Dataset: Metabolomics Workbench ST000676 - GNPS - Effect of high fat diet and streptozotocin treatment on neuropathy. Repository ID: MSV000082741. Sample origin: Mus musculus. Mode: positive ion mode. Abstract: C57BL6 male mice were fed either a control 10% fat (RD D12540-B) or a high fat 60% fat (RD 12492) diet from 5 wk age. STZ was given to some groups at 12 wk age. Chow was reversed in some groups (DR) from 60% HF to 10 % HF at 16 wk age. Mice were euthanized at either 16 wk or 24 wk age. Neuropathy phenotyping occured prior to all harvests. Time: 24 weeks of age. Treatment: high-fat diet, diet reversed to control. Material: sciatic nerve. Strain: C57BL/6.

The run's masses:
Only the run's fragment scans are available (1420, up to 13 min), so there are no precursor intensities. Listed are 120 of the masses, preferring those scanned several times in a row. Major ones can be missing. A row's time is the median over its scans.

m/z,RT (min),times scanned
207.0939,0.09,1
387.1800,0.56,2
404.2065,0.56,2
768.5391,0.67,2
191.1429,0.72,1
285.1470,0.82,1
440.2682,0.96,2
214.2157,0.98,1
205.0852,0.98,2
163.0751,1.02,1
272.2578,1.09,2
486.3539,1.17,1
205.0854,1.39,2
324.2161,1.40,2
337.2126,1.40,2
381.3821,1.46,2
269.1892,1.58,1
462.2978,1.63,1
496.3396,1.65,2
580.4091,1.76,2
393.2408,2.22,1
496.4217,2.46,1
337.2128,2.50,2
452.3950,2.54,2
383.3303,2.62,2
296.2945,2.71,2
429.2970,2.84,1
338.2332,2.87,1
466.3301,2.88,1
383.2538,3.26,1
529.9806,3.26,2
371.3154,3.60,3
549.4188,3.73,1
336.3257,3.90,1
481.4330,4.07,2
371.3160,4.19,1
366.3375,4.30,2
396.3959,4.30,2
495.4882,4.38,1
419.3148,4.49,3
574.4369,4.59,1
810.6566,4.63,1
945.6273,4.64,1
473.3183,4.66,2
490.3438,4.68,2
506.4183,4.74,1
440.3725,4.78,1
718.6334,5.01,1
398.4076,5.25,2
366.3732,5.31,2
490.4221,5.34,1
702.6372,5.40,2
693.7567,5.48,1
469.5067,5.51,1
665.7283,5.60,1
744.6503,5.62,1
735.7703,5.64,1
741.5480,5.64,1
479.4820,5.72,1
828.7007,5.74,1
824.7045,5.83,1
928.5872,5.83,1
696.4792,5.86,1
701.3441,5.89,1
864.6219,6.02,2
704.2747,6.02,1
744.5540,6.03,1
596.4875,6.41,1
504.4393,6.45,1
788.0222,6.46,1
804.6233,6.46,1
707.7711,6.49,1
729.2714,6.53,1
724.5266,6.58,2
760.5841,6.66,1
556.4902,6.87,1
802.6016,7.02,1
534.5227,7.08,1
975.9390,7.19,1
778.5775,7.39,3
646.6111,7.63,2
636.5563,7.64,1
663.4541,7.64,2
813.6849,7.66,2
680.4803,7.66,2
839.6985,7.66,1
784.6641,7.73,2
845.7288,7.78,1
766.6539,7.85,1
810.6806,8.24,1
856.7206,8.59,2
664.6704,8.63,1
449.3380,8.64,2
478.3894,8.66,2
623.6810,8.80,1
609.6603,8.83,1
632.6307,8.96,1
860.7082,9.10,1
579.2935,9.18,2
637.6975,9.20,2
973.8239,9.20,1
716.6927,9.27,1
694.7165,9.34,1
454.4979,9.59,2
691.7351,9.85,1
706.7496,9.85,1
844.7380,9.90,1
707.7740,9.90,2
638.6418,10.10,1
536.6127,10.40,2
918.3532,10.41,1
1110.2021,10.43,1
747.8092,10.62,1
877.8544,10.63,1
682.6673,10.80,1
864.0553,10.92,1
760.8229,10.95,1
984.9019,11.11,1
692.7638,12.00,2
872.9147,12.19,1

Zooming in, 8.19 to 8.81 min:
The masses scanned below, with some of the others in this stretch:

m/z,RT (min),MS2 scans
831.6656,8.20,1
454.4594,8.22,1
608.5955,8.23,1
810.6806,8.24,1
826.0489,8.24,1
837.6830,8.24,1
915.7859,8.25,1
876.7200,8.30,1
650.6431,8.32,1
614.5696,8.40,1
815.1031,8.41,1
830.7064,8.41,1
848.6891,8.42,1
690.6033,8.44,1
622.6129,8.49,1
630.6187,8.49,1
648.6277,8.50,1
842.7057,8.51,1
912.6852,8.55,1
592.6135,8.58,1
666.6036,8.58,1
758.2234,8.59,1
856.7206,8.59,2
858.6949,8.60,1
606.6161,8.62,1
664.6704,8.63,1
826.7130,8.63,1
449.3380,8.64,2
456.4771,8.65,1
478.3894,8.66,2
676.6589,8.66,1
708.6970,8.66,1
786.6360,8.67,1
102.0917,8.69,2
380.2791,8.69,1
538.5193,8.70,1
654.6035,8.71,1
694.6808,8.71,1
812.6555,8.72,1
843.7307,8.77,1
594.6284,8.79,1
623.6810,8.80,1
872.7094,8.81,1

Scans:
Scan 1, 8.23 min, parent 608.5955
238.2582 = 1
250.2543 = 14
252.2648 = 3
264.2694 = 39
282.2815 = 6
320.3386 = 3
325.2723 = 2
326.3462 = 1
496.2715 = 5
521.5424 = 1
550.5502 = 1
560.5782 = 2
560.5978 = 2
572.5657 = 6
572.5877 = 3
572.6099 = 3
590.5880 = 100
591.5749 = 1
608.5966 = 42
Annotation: Cer 39:1;O2, C39H77NO3, [M+H]+; ceramide by its class-specific fragments.
Peak assignments: 250.2543 = C17H32N+ | 264.2694 = C18H34N+ | 590.5880 = C39H76NO2+ (H2O lost) | 608.5966 = precursor

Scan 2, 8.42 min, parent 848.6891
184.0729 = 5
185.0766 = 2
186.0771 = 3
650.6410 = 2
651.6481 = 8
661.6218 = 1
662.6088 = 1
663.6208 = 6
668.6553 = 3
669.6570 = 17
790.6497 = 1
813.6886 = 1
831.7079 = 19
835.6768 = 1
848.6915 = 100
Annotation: Best ion formula, uncertain: C49H95NNaO8+. This ion alone may not settle the call.
Peak assignments: 186.0771 = C8H12NO4+ | 650.6410 = C42H84NO3+ (C7H11NaO5 lost) | 668.6553 = C42H86NO4+ (C7H9NaO4 lost) | 669.6570 = C46H85O2+ | 790.6497 = C46H89NNaO7+ (C3H6O lost) | 848.6915 = precursor

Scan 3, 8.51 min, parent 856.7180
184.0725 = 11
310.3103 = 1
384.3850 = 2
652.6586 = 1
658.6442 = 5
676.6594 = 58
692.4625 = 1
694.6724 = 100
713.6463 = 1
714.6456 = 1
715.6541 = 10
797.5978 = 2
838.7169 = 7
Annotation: [M+H-H2O]+ of HexCer 44:0;O4, C50H99NO10.
Peak assignments: 676.6594 = C44H86NO3+ (C6H12O6 lost) | 694.6724 = C44H88NO4+ (C6H10O5 lost) | 838.7169 = C50H96NO8+ (H2O lost)

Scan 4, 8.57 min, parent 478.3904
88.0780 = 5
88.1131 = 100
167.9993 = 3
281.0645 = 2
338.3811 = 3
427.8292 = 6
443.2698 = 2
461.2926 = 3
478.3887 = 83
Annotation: Composition C29H52NO4+; not identified further. A better scan would help confirm this.
Peak assignments: 88.1131 = C5H14N+ | 478.3887 = precursor

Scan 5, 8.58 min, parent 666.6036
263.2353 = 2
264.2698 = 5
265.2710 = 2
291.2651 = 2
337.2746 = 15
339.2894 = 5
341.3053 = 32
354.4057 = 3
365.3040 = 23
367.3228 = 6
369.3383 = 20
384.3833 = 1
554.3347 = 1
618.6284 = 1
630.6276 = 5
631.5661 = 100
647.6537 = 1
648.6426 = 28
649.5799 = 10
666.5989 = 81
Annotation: Fragments are those of a diacylglycerol. Mass fits DG 38:2, C41H76O5, as [M+NH4]+.
Peak assignments: 264.2698 = C18H34N+ | 337.2746 = C21H37O3+ | 339.2894 = C21H39O3+ | 341.3053 = C21H41O3+ | 365.3040 = C23H41O3+ | 367.3228 = C23H43O3+ | 369.3383 = C23H45O3+ | 631.5661 = C41H75O4+ (H2O + NH3 lost) | 649.5799 = C41H77O5+ (NH3 lost) | 666.5989 = precursor

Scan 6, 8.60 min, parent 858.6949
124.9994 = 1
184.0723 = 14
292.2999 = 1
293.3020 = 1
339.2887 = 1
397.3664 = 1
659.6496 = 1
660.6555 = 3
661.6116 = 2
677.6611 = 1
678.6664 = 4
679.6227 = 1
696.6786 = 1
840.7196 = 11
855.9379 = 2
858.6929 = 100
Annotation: Level 3: PC 41:1 | C49H96NO8P | [M+H]+.
Peak assignments: 124.9994 = C2H6O4P+ | 184.0723 = C5H15NO4P+ | 292.2999 = C20H38N+ | 339.2887 = C21H39O3+ | 397.3664 = C25H49O3+ | 661.6116 = C43H81O4+ (C6H16NO4P lost) | 677.6611 = C48H85O+ | 858.6929 = precursor

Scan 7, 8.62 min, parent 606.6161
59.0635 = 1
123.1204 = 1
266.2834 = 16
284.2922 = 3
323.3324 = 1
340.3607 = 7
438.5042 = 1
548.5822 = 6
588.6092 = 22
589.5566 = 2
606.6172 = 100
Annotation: Composition C40H80NO2+; not identified further. Class: Sphingolipids.
Possible structures for C40H79NO2 [M+H]+ (probability): N-[(E,2S,3R)-3-hydroxyoctadec-4-en-2-yl]docosanamide, CCCCCCCCCCCCCC=CC(O)C(C)NC(=O)CCCCCCCCCCCCCCCCCCCCC 0.43 | CCCCCCCCCCCCCC=CC(O)CCNC(=O)CCCCCCCCCCCCCCCCCCCCC (in silico) 0.03 | CCCCCCCCCCCCCC=CCC(CO)NC(=O)CCCCCCCCCCCCCCCCCCCCC (in silico) 0.03 | not listed 0.51
Peak assignments: 266.2834 = C18H36N+ | 323.3324 = C22H43O+ | 588.6092 = C40H78NO+ (H2O lost) | 606.6172 = precursor

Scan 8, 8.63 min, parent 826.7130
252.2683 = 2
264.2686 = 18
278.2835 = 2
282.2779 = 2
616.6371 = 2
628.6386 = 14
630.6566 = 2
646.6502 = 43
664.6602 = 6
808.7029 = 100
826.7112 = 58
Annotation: Ion C49H96NO8+, likely [M+H]+ of C49H95NO8; structure open.
Peak assignments: 264.2686 = C18H34N+ | 628.6386 = C43H82NO+ (C6H14O7 lost) | 646.6502 = C43H84NO2+ (C6H12O6 lost) | 664.6602 = C43H86NO3+ (C6H10O5 lost) | 808.7029 = C49H94NO7+ (H2O lost) | 826.7112 = precursor

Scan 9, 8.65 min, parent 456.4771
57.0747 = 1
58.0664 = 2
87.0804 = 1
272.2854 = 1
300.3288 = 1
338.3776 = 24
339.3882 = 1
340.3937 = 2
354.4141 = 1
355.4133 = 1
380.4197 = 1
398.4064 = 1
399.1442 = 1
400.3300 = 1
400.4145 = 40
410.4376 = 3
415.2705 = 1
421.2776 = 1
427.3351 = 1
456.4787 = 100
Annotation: Composition C29H62NO2+; not identified further.
Peak assignments: 338.3776 = C23H48N+ (C6H14O2 lost) | 340.3937 = C23H50N+ (C6H12O2 lost) | 400.4145 = C25H54NO2+ (C4H8 lost) | 410.4376 = C27H56NO+ (C2H6O lost) | 456.4787 = precursor

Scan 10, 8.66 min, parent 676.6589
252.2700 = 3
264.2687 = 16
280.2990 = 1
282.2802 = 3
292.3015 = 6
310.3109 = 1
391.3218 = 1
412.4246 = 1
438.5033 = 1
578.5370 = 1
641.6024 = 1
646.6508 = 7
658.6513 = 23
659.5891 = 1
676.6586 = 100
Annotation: Level 3: Cer 44:2;O2 | C44H85NO3 | [M+H]+.
Peak assignments: 252.2700 = C17H34N+ | 264.2687 = C18H34N+ | 280.2990 = C19H38N+ | 282.2802 = C18H36NO+ | 292.3015 = C20H38N+ | 310.3109 = C20H40NO+ | 438.5033 = C30H64N+ | 646.6508 = C43H84NO2+ (CH2O lost) | 658.6513 = C44H84NO2+ (H2O lost) | 676.6586 = precursor

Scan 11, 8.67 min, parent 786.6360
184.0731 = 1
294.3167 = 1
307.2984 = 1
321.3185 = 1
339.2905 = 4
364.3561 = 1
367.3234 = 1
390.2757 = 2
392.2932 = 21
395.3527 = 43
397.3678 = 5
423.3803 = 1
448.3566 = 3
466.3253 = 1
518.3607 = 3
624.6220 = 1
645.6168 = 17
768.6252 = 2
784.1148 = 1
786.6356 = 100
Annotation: Ion C45H89NO7P+, likely [M+H]+ of C45H88NO7P; structure open. Class: Glycerophospholipids.
Peak assignments: 339.2905 = C21H39O3+ | 390.2757 = C20H41NO4P+ | 395.3527 = C25H47O3+ | 397.3678 = C25H49O3+ | 448.3566 = C24H51NO4P+ | 518.3607 = C27H53NO6P+ | 645.6168 = C43H81O3+ (C2H8NO4P lost) | 768.6252 = C45H87NO6P+ (H2O lost) | 786.6356 = precursor

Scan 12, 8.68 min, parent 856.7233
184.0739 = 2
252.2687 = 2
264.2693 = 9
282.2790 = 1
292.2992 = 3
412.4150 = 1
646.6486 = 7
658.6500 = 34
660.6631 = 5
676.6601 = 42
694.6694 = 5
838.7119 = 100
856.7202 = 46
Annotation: Tentatively the lipid HexCer 44:1;O3 (C50H97NO9, [M+H]+).
Peak assignments: 264.2693 = C18H34N+ | 646.6486 = C43H84NO2+ | 658.6500 = C44H84NO2+ (C6H14O7 lost) | 660.6631 = C44H86NO2+ (C6H12O7 lost) | 676.6601 = C44H86NO3+ (C6H12O6 lost) | 694.6694 = C44H88NO4+ (C6H10O5 lost) | 838.7119 = C50H96NO8+ (H2O lost) | 856.7202 = precursor

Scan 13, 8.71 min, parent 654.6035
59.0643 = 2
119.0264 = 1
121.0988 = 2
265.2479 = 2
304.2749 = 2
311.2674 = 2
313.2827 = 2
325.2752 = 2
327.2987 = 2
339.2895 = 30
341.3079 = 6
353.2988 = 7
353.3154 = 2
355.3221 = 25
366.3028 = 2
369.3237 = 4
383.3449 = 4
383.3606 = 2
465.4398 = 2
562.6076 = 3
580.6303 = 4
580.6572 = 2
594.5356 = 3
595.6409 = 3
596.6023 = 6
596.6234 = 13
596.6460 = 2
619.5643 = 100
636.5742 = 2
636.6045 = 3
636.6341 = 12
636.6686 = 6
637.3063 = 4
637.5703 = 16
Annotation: diacylglycerol; DG 18:1_19:0; C40H76O5; [M+NH4]+.
Peak assignments: 339.2895 = C21H39O3+ | 355.3221 = C22H43O3+ | 619.5643 = C40H75O4+ (H2O + NH3 lost)

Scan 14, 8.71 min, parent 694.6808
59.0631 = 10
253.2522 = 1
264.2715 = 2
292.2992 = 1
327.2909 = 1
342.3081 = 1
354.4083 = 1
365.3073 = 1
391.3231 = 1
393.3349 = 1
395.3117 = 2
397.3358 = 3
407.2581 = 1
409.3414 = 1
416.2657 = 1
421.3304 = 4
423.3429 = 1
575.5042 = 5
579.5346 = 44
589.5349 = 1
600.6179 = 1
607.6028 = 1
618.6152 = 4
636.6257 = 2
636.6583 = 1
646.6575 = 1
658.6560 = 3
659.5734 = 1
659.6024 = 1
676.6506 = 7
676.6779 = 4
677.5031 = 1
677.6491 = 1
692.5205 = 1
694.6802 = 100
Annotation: Reads as inorganic or metal-containing ion. A better scan would help confirm this.

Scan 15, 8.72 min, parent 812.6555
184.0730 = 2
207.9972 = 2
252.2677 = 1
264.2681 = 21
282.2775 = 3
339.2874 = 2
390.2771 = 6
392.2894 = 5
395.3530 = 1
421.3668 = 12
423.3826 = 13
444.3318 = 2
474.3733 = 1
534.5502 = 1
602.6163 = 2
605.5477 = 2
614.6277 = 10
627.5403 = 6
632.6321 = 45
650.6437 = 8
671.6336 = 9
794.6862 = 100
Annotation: Composition C47H91NO7P+; not identified further.

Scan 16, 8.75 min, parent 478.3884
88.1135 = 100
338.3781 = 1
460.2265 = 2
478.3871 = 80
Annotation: Best ion formula, uncertain: C29H52NO4+.

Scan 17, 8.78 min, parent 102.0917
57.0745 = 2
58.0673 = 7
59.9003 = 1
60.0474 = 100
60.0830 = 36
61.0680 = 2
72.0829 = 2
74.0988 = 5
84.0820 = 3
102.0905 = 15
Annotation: Best ion formula, uncertain: C5H12NO+.

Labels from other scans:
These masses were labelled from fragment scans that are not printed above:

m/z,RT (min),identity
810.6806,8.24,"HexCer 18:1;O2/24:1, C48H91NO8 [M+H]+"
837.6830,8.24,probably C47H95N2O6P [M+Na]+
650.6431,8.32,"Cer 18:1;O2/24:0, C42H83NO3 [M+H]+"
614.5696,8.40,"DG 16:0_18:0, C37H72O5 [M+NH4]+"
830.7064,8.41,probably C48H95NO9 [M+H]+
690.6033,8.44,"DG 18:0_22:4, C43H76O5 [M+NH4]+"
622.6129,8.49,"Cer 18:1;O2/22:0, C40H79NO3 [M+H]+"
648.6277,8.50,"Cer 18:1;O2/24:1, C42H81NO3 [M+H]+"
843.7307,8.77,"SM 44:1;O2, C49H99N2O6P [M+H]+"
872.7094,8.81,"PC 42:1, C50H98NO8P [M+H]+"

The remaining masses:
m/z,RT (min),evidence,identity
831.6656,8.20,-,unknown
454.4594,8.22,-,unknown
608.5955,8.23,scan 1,"Cer 39:1;O2, C39H77NO3 [M+H]+"
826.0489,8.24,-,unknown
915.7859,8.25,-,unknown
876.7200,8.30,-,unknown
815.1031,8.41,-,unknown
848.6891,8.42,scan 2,tentatively C49H95NNaO8+
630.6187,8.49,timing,probably [M+H-H2O]+ of the molecule that gives 648.6277 (Cer 18:1;O2/24:1)
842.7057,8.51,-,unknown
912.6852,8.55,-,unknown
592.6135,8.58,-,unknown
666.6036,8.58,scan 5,"DG 38:2, C41H76O5 [M+NH4]+"
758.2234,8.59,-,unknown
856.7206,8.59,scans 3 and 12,"HexCer 44:0;O4, C50H99NO10 [M+H-H2O]+"
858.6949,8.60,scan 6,"PC 41:1, C49H96NO8P [M+H]+"
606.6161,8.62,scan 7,C40H80NO2+
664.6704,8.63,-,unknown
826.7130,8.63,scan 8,probably C49H95NO8 [M+H]+
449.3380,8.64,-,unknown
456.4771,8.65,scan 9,C29H62NO2+
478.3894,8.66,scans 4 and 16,probably C29H52NO4+
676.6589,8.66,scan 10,"Cer 44:2;O2, C44H85NO3 [M+H]+"
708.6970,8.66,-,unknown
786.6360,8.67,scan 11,probably C45H88NO7P [M+H]+
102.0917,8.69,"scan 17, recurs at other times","tentatively C5H12NO+ (perhaps background, or a peak's tail)"
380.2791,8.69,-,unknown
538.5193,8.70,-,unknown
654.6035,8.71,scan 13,"DG 18:1_19:0, C40H76O5 [M+NH4]+"
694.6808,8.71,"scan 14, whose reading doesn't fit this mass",unknown
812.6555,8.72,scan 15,probably C47H91NO7P+
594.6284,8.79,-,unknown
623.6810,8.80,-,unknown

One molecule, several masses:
- At 8.50 min, 2 masses probably come from one molecule, Cer 18:1;O2/24:1 (C42H81NO3): 648.6277 [M+H]+ and 630.6187 [M+H-H2O]+.